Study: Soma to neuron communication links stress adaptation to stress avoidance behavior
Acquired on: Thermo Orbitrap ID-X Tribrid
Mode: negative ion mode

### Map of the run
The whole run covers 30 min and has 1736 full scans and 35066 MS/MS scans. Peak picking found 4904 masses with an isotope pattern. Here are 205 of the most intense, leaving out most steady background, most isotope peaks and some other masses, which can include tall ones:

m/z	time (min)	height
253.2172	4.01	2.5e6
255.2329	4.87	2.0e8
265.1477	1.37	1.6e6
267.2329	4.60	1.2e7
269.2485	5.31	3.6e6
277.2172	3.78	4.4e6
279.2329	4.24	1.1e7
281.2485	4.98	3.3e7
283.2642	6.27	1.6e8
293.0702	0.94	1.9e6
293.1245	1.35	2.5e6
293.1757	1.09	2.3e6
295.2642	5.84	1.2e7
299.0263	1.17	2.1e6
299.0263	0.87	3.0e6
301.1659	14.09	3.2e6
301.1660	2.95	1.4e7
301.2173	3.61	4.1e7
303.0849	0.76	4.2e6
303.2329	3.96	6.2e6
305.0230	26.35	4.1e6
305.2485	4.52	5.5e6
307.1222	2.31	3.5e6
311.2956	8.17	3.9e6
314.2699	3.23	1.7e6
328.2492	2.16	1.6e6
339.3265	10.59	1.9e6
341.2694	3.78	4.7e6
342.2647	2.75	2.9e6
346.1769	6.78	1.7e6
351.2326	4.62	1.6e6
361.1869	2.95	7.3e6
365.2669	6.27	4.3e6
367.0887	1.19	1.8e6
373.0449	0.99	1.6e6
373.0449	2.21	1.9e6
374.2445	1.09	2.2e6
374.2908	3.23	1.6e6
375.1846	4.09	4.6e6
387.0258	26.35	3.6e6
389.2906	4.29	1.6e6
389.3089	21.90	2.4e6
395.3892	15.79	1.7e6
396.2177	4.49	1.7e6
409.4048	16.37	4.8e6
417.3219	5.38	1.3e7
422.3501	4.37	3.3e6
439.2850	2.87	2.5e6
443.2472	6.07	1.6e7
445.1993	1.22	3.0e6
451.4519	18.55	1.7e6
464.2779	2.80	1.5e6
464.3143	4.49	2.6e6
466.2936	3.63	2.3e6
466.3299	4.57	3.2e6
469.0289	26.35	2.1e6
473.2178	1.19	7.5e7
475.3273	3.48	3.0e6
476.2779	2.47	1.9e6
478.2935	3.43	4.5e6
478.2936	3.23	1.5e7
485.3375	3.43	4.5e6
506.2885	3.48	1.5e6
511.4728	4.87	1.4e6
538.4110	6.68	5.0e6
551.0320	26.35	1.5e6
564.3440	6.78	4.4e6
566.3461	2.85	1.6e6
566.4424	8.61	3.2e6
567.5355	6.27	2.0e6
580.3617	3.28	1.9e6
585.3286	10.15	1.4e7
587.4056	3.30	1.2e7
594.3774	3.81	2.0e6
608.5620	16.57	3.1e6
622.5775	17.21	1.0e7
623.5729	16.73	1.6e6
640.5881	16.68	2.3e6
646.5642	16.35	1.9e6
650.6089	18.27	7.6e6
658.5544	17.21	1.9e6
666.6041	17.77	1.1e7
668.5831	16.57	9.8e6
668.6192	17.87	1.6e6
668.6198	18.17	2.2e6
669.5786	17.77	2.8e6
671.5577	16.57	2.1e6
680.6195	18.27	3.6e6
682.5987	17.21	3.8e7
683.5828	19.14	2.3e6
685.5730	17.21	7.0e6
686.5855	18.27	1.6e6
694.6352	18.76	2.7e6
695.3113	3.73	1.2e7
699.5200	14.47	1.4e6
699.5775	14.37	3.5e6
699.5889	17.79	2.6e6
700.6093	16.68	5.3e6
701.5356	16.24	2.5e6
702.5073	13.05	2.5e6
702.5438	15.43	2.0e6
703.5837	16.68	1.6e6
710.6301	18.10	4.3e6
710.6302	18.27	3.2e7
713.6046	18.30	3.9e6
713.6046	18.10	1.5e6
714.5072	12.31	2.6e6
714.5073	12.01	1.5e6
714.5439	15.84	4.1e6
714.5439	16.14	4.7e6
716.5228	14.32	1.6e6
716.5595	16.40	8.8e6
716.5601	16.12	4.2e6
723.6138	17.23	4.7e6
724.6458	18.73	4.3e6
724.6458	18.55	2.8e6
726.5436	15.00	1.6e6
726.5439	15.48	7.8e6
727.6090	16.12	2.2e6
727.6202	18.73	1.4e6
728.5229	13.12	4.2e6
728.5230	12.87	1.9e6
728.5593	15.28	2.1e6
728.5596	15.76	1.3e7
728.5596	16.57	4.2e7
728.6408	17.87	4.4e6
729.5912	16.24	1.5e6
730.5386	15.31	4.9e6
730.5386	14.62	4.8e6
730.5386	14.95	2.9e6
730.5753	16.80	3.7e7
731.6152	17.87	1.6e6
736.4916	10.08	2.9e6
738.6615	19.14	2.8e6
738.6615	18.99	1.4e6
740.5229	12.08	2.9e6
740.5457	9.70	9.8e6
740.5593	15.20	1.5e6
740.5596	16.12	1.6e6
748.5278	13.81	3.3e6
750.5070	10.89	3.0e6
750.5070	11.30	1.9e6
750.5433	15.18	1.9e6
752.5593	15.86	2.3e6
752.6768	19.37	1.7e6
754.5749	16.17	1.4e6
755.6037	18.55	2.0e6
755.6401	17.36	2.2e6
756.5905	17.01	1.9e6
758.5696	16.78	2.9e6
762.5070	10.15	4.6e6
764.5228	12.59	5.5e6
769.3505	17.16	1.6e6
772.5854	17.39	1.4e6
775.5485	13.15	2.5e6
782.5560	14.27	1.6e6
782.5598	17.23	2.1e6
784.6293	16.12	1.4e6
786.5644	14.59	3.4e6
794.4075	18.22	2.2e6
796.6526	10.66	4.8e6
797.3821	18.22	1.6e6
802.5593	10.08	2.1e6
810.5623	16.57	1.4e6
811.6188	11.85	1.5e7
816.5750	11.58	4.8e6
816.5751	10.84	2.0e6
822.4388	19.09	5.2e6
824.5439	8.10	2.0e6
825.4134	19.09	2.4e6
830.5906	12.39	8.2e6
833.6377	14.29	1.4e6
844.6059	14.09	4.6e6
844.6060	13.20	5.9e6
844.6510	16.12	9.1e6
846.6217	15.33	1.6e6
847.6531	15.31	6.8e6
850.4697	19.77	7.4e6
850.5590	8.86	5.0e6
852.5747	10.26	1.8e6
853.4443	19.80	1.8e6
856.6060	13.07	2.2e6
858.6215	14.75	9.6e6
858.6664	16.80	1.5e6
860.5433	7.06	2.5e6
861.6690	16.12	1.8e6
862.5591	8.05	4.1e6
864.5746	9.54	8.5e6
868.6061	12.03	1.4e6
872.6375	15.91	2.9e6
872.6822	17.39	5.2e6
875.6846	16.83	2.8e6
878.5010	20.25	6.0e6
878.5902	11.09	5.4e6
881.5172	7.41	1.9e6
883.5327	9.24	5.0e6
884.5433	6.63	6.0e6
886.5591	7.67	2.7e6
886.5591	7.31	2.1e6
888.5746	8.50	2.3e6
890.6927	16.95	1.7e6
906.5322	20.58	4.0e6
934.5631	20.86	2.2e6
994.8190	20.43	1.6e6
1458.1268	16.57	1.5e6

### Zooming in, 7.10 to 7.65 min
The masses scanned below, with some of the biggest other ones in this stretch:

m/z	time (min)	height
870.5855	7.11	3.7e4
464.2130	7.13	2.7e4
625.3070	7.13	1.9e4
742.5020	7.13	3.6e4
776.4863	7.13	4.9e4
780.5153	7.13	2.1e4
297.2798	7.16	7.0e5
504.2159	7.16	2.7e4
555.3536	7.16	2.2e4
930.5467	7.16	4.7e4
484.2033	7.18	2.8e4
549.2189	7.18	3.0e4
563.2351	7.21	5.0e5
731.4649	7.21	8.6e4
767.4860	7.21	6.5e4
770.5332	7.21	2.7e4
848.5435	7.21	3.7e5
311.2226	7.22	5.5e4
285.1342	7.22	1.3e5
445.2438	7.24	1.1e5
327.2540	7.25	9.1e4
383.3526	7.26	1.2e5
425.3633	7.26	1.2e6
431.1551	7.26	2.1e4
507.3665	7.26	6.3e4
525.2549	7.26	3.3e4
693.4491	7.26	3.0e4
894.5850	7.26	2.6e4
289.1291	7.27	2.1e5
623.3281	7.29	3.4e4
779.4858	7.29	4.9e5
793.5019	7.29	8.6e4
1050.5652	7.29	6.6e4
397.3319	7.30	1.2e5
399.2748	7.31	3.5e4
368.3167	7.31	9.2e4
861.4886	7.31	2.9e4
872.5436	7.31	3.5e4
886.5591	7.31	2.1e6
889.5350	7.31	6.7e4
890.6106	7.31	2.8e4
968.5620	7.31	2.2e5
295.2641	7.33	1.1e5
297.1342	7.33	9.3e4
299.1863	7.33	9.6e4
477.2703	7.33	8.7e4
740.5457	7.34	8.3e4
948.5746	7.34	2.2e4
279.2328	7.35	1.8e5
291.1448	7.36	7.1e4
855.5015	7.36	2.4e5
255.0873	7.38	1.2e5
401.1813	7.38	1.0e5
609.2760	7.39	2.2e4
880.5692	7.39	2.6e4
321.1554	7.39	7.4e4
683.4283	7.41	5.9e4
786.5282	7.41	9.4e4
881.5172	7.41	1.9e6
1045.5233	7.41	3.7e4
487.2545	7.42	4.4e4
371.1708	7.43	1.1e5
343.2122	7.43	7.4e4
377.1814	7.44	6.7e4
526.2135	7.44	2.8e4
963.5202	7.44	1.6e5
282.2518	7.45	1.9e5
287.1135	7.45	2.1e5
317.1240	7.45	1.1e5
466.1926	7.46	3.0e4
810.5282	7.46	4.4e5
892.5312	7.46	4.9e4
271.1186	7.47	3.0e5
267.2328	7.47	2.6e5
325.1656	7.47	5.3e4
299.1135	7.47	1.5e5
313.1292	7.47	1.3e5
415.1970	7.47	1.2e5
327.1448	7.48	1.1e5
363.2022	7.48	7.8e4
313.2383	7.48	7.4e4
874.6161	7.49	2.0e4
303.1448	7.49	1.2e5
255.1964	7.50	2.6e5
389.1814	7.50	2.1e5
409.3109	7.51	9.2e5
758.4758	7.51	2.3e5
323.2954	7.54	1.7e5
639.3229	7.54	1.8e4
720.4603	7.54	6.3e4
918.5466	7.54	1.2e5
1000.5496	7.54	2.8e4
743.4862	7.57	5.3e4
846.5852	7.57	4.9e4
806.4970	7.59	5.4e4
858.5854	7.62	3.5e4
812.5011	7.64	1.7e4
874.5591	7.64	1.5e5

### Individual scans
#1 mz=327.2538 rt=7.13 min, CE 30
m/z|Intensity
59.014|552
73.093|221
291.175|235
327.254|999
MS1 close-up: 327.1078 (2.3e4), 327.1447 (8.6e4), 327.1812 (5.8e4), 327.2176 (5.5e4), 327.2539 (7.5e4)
Ion formula C19H35O4-; adduct and structure open. (p = 0.95).
Peaks: m/z 327.254 C19H35O4- (precursor); m/z 59.014 C2H3O2-

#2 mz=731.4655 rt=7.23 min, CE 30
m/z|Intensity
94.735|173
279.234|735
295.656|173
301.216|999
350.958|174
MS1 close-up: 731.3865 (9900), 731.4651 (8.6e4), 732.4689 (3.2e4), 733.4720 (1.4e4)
Ion formula C42H68O8P-; adduct and structure open. A better scan would help confirm this.

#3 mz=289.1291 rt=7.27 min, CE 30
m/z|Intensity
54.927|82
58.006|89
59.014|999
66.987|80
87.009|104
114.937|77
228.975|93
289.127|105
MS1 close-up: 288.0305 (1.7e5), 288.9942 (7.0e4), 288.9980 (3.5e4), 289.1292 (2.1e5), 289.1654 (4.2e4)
Best ion formula, uncertain: C13H21O7-. (p = 0.80).
Peaks: m/z 289.127 C13H21O7- (precursor); m/z 87.009 C3H3O3-; m/z 59.014 C2H3O2-

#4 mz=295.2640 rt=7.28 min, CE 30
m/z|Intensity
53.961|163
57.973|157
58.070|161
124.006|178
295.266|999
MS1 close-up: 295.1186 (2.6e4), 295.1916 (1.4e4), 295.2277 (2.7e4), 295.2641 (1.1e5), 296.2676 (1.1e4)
Best ion formula, uncertain: C19H35O2-.

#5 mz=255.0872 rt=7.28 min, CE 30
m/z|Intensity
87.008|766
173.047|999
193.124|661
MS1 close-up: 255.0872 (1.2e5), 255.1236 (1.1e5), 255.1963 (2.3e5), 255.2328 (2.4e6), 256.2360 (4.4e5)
Best ion formula, uncertain: C12H15O6-. The spectrum may be mixed.

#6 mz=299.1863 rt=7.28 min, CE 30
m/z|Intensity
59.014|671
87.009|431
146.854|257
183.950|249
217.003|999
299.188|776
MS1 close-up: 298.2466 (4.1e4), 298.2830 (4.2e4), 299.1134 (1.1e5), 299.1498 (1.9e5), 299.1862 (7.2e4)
Formula: undetermined. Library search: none. The spectrum may be mixed.

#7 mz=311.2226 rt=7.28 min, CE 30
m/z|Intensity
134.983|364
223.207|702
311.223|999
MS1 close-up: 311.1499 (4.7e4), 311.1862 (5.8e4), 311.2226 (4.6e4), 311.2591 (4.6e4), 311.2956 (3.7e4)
Best ion formula, uncertain: C18H31O4-. A better scan would help confirm this. (p = 0.89) The spectrum may be mixed.
Peaks: m/z 311.223 C18H31O4- (precursor); m/z 223.207 C15H27O-

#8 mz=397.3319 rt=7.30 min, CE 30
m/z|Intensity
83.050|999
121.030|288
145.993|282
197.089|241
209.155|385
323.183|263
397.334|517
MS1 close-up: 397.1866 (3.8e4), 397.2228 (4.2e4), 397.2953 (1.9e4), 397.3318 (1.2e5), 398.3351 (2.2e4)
Ion formula C24H45O4-; adduct and structure open. (p = 0.94).
Peaks: m/z 397.334 C24H45O4- (precursor); m/z 209.155 C13H21O2-; m/z 121.030 C7H5O2-; m/z 83.050 C5H7O-

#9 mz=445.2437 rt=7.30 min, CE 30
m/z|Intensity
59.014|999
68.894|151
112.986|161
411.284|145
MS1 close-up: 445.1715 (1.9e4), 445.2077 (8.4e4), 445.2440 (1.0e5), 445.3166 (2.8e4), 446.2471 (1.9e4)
Best ion formula, uncertain: C22H37O9-. A better scan would help confirm this. (p = 0.74) The spectrum may be mixed.
Peaks: m/z 59.014 C2H3O2-

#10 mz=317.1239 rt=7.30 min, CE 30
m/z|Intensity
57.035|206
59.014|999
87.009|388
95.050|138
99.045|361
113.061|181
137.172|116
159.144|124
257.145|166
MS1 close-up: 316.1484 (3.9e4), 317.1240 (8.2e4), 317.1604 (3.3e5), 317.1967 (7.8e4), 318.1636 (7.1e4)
Best ion formula, uncertain: C14H21O8-. (p = 0.57) The spectrum may be mixed.
Peaks: m/z 113.061 C6H9O2-; m/z 99.045 C5H7O2-; m/z 95.050 C6H7O-; m/z 87.009 C3H3O3-; m/z 59.014 C2H3O2-; m/z 57.035 C3H5O-

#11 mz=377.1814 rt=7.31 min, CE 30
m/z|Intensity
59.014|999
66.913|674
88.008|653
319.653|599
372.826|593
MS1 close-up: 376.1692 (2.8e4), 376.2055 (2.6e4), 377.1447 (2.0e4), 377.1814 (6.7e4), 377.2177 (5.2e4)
Best ion formula, uncertain: C17H29O9-. Much of the strong signal is not assigned to this ion. The spectrum may be mixed.

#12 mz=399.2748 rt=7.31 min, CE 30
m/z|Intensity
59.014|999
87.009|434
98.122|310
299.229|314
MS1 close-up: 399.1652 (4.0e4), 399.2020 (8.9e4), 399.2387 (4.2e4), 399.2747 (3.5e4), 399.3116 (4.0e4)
Ion formula C22H39O6-; adduct and structure open. (p = 0.94).
Peaks: m/z 87.009 C3H3O3-; m/z 59.014 C2H3O2-

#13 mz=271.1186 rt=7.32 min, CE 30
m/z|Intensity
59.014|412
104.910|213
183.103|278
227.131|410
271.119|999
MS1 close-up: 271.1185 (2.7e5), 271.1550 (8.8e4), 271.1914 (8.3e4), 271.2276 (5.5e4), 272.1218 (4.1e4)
Best ion formula, uncertain: C13H19O6-. (p = 0.77).
Ranked candidates for C13H20O6 [M-H]-: Asperitaconic acid B, C=C(C(=O)O)C(CCCCCCOC(C)=O)C(=O)O: 9%; CC(=O)OCC12C(C)C=CC(O)C1OC(C)(O)C2O: 3%; none of these: 88%
Peaks: m/z 271.119 C13H19O6- (precursor); m/z 183.103 C10H15O3-; m/z 59.014 C2H3O2-

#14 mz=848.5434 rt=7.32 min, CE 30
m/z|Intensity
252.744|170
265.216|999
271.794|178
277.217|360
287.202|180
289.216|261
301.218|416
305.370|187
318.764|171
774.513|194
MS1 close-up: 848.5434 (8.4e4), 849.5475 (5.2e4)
Ion formula C47H79NO10P-; adduct and structure open.

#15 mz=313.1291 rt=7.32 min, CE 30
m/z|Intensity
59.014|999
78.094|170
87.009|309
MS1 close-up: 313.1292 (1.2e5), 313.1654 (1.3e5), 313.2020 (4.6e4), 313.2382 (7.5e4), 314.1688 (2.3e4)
Best ion formula, uncertain: C15H21O7-. (p = 0.76) The spectrum may be mixed.
Peaks: m/z 87.009 C3H3O3-; m/z 59.014 C2H3O2-

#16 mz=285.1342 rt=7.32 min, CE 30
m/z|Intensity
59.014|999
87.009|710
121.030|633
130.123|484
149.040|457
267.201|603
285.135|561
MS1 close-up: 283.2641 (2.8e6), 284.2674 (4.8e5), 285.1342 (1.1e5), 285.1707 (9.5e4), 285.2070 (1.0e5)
Best ion formula, uncertain: C14H21O6-. (p = 0.57) The spectrum may be mixed.
Peaks: m/z 285.135 C14H21O6- (precursor); m/z 121.030 C7H5O2-; m/z 87.009 C3H3O3-; m/z 59.014 C2H3O2-

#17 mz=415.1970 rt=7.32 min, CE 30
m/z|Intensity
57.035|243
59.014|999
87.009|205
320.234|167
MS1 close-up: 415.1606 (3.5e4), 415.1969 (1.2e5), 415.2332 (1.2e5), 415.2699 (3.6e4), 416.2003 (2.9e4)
Best ion formula, uncertain: C20H31O9-. (p = 0.55) The spectrum may be mixed.
Peaks: m/z 87.009 C3H3O3-; m/z 59.014 C2H3O2-; m/z 57.035 C3H5O-

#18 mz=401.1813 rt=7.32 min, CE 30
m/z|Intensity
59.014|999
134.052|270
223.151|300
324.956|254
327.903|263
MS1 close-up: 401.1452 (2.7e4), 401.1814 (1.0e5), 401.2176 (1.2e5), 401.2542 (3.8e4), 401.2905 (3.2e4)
Best ion formula, uncertain: C19H29O9-. The spectrum may be mixed.

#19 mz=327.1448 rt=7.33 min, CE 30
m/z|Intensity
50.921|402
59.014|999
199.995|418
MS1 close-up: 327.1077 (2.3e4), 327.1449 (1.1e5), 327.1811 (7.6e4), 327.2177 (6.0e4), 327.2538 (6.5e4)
Best ion formula, uncertain: C16H23O7-. (p = 0.83) The spectrum may be mixed.
Peaks: m/z 59.014 C2H3O2-

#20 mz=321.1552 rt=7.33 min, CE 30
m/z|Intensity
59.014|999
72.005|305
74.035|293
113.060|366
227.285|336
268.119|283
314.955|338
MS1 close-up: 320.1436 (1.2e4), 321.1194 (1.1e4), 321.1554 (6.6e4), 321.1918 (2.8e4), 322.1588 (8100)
Best ion formula, uncertain: C14H25O8-. A better scan would help confirm this.

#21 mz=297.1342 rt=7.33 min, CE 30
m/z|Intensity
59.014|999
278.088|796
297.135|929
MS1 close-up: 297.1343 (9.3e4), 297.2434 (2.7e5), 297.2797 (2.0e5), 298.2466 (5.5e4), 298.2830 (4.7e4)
Best ion formula, uncertain: C15H21O6-. A better scan would help confirm this. (p = 0.89) The spectrum may be mixed.
Peaks: m/z 297.135 C15H21O6- (precursor); m/z 59.014 C2H3O2-

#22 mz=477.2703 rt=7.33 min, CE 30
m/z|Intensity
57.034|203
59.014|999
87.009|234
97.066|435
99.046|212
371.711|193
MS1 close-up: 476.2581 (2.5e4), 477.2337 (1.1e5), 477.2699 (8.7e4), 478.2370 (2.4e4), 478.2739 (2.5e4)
Formula candidates: C23H41O10- 0.89. If C23H41O10-: peaks explained: 99.046 C5H7O2-, 97.066 C6H9O-, 87.009 C3H3O3-, 59.014 C2H3O2-, 57.034 C3H5O-. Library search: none. The spectrum may be mixed.

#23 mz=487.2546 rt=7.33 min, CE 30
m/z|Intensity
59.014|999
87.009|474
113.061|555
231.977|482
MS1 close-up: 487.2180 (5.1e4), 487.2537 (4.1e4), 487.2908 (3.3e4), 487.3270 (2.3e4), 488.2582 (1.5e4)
Best ion formula, uncertain: C24H39O10-. A better scan would help confirm this. (p = 0.79) The spectrum may be mixed.
Peaks: m/z 113.061 C6H9O2-; m/z 87.009 C3H3O3-; m/z 59.014 C2H3O2-

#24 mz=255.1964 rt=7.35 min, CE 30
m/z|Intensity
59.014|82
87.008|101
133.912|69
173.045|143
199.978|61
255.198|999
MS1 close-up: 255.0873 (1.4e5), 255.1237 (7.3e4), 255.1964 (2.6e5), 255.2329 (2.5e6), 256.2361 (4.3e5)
Best ion formula, uncertain: C15H27O3-. The spectrum may be mixed.

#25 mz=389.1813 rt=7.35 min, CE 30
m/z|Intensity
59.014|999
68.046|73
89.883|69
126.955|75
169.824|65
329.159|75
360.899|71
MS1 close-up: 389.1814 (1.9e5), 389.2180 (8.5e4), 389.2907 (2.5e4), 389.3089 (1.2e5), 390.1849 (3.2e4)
Best ion formula, uncertain: C18H29O9-. (p = 0.83) The spectrum may be mixed.
Peaks: m/z 59.014 C2H3O2-

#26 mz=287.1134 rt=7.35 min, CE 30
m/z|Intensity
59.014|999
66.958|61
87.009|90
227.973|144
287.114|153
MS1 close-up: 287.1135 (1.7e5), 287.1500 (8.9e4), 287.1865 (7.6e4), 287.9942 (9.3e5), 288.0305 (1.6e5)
Best ion formula, uncertain: C13H19O7-. (p = 0.56) The spectrum may be mixed.
Peaks: m/z 287.114 C13H19O7- (precursor); m/z 87.009 C3H3O3-; m/z 59.014 C2H3O2-

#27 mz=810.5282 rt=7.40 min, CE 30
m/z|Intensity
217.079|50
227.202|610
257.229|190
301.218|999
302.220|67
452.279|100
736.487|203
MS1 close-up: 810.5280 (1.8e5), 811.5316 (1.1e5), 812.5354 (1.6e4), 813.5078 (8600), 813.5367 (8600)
Ion C44H77NO10P-, likely [M+CH3COO]- of C42H74NO8P; structure open. (p = 1.00). Class: Glycerophospholipids.
Peaks: m/z 452.279 C21H43NO7P-; m/z 301.218 C20H29O2-; m/z 227.202 C14H27O2-

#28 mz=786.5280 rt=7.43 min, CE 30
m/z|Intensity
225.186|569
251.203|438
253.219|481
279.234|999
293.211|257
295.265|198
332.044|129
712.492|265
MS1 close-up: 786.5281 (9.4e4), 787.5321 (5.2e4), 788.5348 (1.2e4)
phosphatidylcholine; PC 14:1_18:2; C40H74NO8P; [M+CH3COO]-. Double-bond positions are not determined.
Peaks: m/z 712.492 C39H71NO8P-; m/z 295.265 C19H35O2-; m/z 293.211 C18H29O3-; m/z 279.234 C18H31O2-; m/z 225.186 C14H25O2-

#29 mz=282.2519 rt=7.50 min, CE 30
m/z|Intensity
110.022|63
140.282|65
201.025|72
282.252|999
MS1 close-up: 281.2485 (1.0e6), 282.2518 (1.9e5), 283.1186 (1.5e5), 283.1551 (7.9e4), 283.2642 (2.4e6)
Best ion formula, uncertain: C18H33O2-. The selected precursor is its M+1 isotope peak.

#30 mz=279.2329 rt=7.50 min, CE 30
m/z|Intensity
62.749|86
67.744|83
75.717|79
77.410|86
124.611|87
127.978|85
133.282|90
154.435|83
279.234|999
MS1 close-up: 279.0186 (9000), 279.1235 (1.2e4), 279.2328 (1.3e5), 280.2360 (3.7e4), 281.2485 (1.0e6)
Best ion formula, uncertain: C18H31O2-. Another ion of the same compound would help confirm this.

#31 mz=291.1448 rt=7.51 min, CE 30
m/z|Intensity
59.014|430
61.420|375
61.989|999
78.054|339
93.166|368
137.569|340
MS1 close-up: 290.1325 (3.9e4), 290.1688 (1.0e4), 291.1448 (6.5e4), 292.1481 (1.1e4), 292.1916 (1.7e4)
Ion formula C13H23O7-; adduct and structure open. Another ion of the same compound would help confirm this. Much of the strong signal is not assigned to this ion.

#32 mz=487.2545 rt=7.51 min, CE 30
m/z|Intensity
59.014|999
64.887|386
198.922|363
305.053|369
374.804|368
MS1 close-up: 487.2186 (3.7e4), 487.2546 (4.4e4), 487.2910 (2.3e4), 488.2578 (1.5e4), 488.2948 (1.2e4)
Best ion formula, uncertain: C24H39O10-. The spectrum may be mixed.

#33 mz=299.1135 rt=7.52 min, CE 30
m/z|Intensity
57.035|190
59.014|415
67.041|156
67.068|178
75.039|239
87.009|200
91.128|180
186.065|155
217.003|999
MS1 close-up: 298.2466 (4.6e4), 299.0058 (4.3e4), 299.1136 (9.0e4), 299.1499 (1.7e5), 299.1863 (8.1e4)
Best ion formula, uncertain: C14H19O7-. A better scan would help confirm this. The spectrum may be mixed.

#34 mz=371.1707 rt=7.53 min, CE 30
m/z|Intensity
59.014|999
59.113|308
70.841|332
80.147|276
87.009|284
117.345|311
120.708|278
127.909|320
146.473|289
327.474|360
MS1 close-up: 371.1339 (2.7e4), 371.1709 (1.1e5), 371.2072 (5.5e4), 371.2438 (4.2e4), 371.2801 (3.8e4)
Ion formula C18H27O8-; adduct and structure open. Much of the strong signal is not assigned to this ion. The spectrum may be mixed.

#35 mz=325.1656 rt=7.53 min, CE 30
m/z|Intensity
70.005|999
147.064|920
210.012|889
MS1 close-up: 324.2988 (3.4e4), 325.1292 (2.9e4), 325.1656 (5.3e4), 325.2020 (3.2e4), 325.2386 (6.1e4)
Best ion formula, uncertain: C17H25O6-. A better scan would help confirm this. The spectrum may be mixed.

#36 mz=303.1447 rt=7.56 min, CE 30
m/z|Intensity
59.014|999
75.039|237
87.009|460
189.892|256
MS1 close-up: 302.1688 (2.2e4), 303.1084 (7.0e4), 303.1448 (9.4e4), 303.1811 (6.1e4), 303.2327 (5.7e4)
Best ion formula, uncertain: C14H23O7-. (p = 0.85) The spectrum may be mixed.
Peaks: m/z 87.009 C3H3O3-; m/z 59.014 C2H3O2-

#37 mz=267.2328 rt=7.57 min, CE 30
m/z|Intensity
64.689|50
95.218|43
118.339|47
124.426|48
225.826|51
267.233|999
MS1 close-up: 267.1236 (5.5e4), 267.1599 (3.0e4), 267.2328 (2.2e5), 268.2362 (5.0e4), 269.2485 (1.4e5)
Ion formula C17H31O2-; adduct and structure open. A better scan would help confirm this.

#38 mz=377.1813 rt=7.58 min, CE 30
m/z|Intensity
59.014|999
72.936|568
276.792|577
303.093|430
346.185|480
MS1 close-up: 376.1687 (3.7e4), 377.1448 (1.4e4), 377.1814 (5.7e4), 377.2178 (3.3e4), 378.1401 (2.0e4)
Best ion formula, uncertain: C17H29O9-. Much of the strong signal is not assigned to this ion. The spectrum may be mixed.

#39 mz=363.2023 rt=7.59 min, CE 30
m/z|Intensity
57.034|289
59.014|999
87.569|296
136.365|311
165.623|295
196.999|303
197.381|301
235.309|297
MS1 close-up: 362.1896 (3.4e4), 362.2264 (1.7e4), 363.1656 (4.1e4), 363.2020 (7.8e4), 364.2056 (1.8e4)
Best ion formula, uncertain: C17H31O8-. Much of the strong signal is not assigned to this ion.

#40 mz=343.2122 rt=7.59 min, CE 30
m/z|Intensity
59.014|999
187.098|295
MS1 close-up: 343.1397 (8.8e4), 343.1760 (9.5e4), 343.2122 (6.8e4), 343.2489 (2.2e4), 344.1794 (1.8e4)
Ion formula C18H31O6-; adduct and structure open. A better scan would help confirm this. (p = 0.97) The spectrum may be mixed.
Peaks: m/z 187.098 C9H15O4-; m/z 59.014 C2H3O2-

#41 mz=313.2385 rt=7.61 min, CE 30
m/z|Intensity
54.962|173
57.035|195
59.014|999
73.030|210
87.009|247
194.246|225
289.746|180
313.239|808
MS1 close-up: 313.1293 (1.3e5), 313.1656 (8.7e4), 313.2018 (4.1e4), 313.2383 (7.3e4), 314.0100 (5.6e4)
Ion formula C18H33O4-; adduct and structure open. A better scan would help confirm this. (p = 0.97) The spectrum may be mixed.
Peaks: m/z 313.239 C18H33O4- (precursor); m/z 87.009 C3H3O3-; m/z 73.030 C3H5O2-; m/z 59.014 C2H3O2-; m/z 57.035 C3H5O-

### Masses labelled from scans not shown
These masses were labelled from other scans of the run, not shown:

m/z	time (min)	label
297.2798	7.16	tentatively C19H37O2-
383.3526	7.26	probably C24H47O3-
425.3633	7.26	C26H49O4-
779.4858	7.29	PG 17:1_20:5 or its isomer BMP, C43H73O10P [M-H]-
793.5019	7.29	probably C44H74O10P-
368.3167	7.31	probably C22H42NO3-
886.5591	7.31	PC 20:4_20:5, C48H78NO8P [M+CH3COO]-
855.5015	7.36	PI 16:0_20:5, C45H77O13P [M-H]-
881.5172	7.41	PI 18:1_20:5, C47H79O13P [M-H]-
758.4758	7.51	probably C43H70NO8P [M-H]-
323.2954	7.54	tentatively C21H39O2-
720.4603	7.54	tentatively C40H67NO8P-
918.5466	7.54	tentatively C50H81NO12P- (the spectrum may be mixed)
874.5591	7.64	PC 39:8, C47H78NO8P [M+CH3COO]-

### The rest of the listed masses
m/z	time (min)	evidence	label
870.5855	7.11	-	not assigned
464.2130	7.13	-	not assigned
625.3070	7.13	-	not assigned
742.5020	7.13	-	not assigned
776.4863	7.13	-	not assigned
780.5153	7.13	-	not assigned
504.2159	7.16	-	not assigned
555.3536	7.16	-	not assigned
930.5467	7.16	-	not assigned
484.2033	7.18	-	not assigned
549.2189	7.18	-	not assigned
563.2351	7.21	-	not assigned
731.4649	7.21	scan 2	probably C42H68O8P-
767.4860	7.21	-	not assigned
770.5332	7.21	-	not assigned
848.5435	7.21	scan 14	probably C47H79NO10P-
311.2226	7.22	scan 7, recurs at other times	tentatively C18H31O4- (the spectrum may be mixed) (perhaps background, or a peak's tail)
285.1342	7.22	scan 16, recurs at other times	tentatively C14H21O6- (the spectrum may be mixed) (perhaps background, or a peak's tail)
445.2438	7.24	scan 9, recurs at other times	tentatively C22H37O9- (the spectrum may be mixed) (perhaps background, or a peak's tail)
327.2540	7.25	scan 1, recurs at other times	C19H35O4- (perhaps background, or a peak's tail)
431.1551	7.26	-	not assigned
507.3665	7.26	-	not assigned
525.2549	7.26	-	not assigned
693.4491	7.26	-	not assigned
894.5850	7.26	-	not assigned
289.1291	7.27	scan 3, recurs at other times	tentatively C13H21O7- (perhaps background, or a peak's tail)
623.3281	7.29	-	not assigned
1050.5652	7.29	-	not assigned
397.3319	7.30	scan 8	C24H45O4-
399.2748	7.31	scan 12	C22H39O6-
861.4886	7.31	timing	probably [M-H+CH3COONa]- of the molecule that gives 779.4858 (PG 17:1_20:5 or its isomer BMP)
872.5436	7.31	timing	probably [M+HCOO]- of the molecule that gives 886.5591 (PC 20:4_20:5)
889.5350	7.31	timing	probably [M+NO3]- of the molecule that gives 886.5591 (PC 20:4_20:5)
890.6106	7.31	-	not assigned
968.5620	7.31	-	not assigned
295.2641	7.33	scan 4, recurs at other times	tentatively C19H35O2- (perhaps background, or a peak's tail)
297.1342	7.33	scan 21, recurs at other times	tentatively C15H21O6- (the spectrum may be mixed) (perhaps background, or a peak's tail)
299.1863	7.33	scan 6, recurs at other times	not assigned (perhaps background, or a peak's tail)
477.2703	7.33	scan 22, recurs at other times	not assigned (perhaps background, or a peak's tail)
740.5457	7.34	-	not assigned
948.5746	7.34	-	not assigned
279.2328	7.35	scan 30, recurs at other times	tentatively C18H31O2- (perhaps background, or a peak's tail)
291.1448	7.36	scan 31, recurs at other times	probably C13H23O7- (the spectrum may be mixed) (perhaps background, or a peak's tail)
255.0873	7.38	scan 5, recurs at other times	tentatively C12H15O6- (the spectrum may be mixed) (perhaps background, or a peak's tail)
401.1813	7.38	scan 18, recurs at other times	tentatively C19H29O9- (the spectrum may be mixed) (perhaps background, or a peak's tail)
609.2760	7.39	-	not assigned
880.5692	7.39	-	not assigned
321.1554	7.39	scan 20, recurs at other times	tentatively C14H25O8- (perhaps background, or a peak's tail)
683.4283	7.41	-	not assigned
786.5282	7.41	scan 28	PC 14:1_18:2, C40H74NO8P [M+CH3COO]-
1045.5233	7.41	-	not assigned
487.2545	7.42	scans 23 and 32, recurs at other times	tentatively C24H39O10- (the spectrum may be mixed) (perhaps background, or a peak's tail)
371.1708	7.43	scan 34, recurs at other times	probably C18H27O8- (the spectrum may be mixed) (perhaps background, or a peak's tail)
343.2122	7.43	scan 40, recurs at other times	probably C18H31O6- (the spectrum may be mixed) (perhaps background, or a peak's tail)
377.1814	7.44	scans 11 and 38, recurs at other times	tentatively C17H29O9- (the spectrum may be mixed) (perhaps background, or a peak's tail)
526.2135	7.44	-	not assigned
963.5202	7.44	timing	probably [M-H+CH3COONa]- of the molecule that gives 881.5172 (PI 18:1_20:5)
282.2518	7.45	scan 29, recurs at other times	perhaps an isotope peak of C18H33O2- (perhaps background, or a peak's tail)
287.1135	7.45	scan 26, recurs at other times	tentatively C13H19O7- (the spectrum may be mixed) (perhaps background, or a peak's tail)
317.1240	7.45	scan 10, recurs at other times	tentatively C14H21O8- (the spectrum may be mixed) (perhaps background, or a peak's tail)
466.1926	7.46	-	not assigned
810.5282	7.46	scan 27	probably C42H74NO8P [M+CH3COO]-
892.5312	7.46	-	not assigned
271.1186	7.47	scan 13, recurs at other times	tentatively C13H19O6- (perhaps background, or a peak's tail)
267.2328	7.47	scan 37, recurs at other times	probably C17H31O2- (perhaps background, or a peak's tail)
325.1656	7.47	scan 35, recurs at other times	tentatively C17H25O6- (the spectrum may be mixed) (perhaps background, or a peak's tail)
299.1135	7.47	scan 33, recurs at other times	tentatively C14H19O7- (the spectrum may be mixed) (perhaps background, or a peak's tail)
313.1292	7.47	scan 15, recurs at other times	tentatively C15H21O7- (the spectrum may be mixed) (perhaps background, or a peak's tail)
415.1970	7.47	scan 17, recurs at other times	tentatively C20H31O9- (the spectrum may be mixed) (perhaps background, or a peak's tail)
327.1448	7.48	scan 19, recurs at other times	tentatively C16H23O7- (the spectrum may be mixed) (perhaps background, or a peak's tail)
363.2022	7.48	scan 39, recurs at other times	tentatively C17H31O8- (the spectrum may be mixed) (perhaps background, or a peak's tail)
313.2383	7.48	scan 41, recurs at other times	probably C18H33O4- (the spectrum may be mixed) (perhaps background, or a peak's tail)
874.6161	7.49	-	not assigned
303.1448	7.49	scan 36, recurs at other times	tentatively C14H23O7- (the spectrum may be mixed) (perhaps background, or a peak's tail)
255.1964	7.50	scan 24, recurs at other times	tentatively C15H27O3- (the spectrum may be mixed) (perhaps background, or a peak's tail)
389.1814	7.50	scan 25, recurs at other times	tentatively C18H29O9- (the spectrum may be mixed) (perhaps background, or a peak's tail)
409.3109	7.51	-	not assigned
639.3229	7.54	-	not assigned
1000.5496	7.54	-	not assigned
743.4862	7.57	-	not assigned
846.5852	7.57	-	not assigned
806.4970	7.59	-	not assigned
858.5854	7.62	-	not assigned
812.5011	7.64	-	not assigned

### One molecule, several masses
- At 7.29 min, 2 masses probably come from one molecule, PG 17:1_20:5 or its isomer BMP (C43H73O10P): 779.4858 [M-H]- and 861.4886 [M-H+CH3COONa]-.
- At 7.31 min, 3 masses probably come from one molecule, PC 20:4_20:5 (C48H78NO8P): 886.5591 [M+CH3COO]-, 872.5436 [M+HCOO]- and 889.5350 [M+NO3]-.
- At 7.41 min, 2 masses probably come from one molecule, PI 18:1_20:5 (C47H79O13P): 881.5172 [M-H]- and 963.5202 [M-H+CH3COONa]-.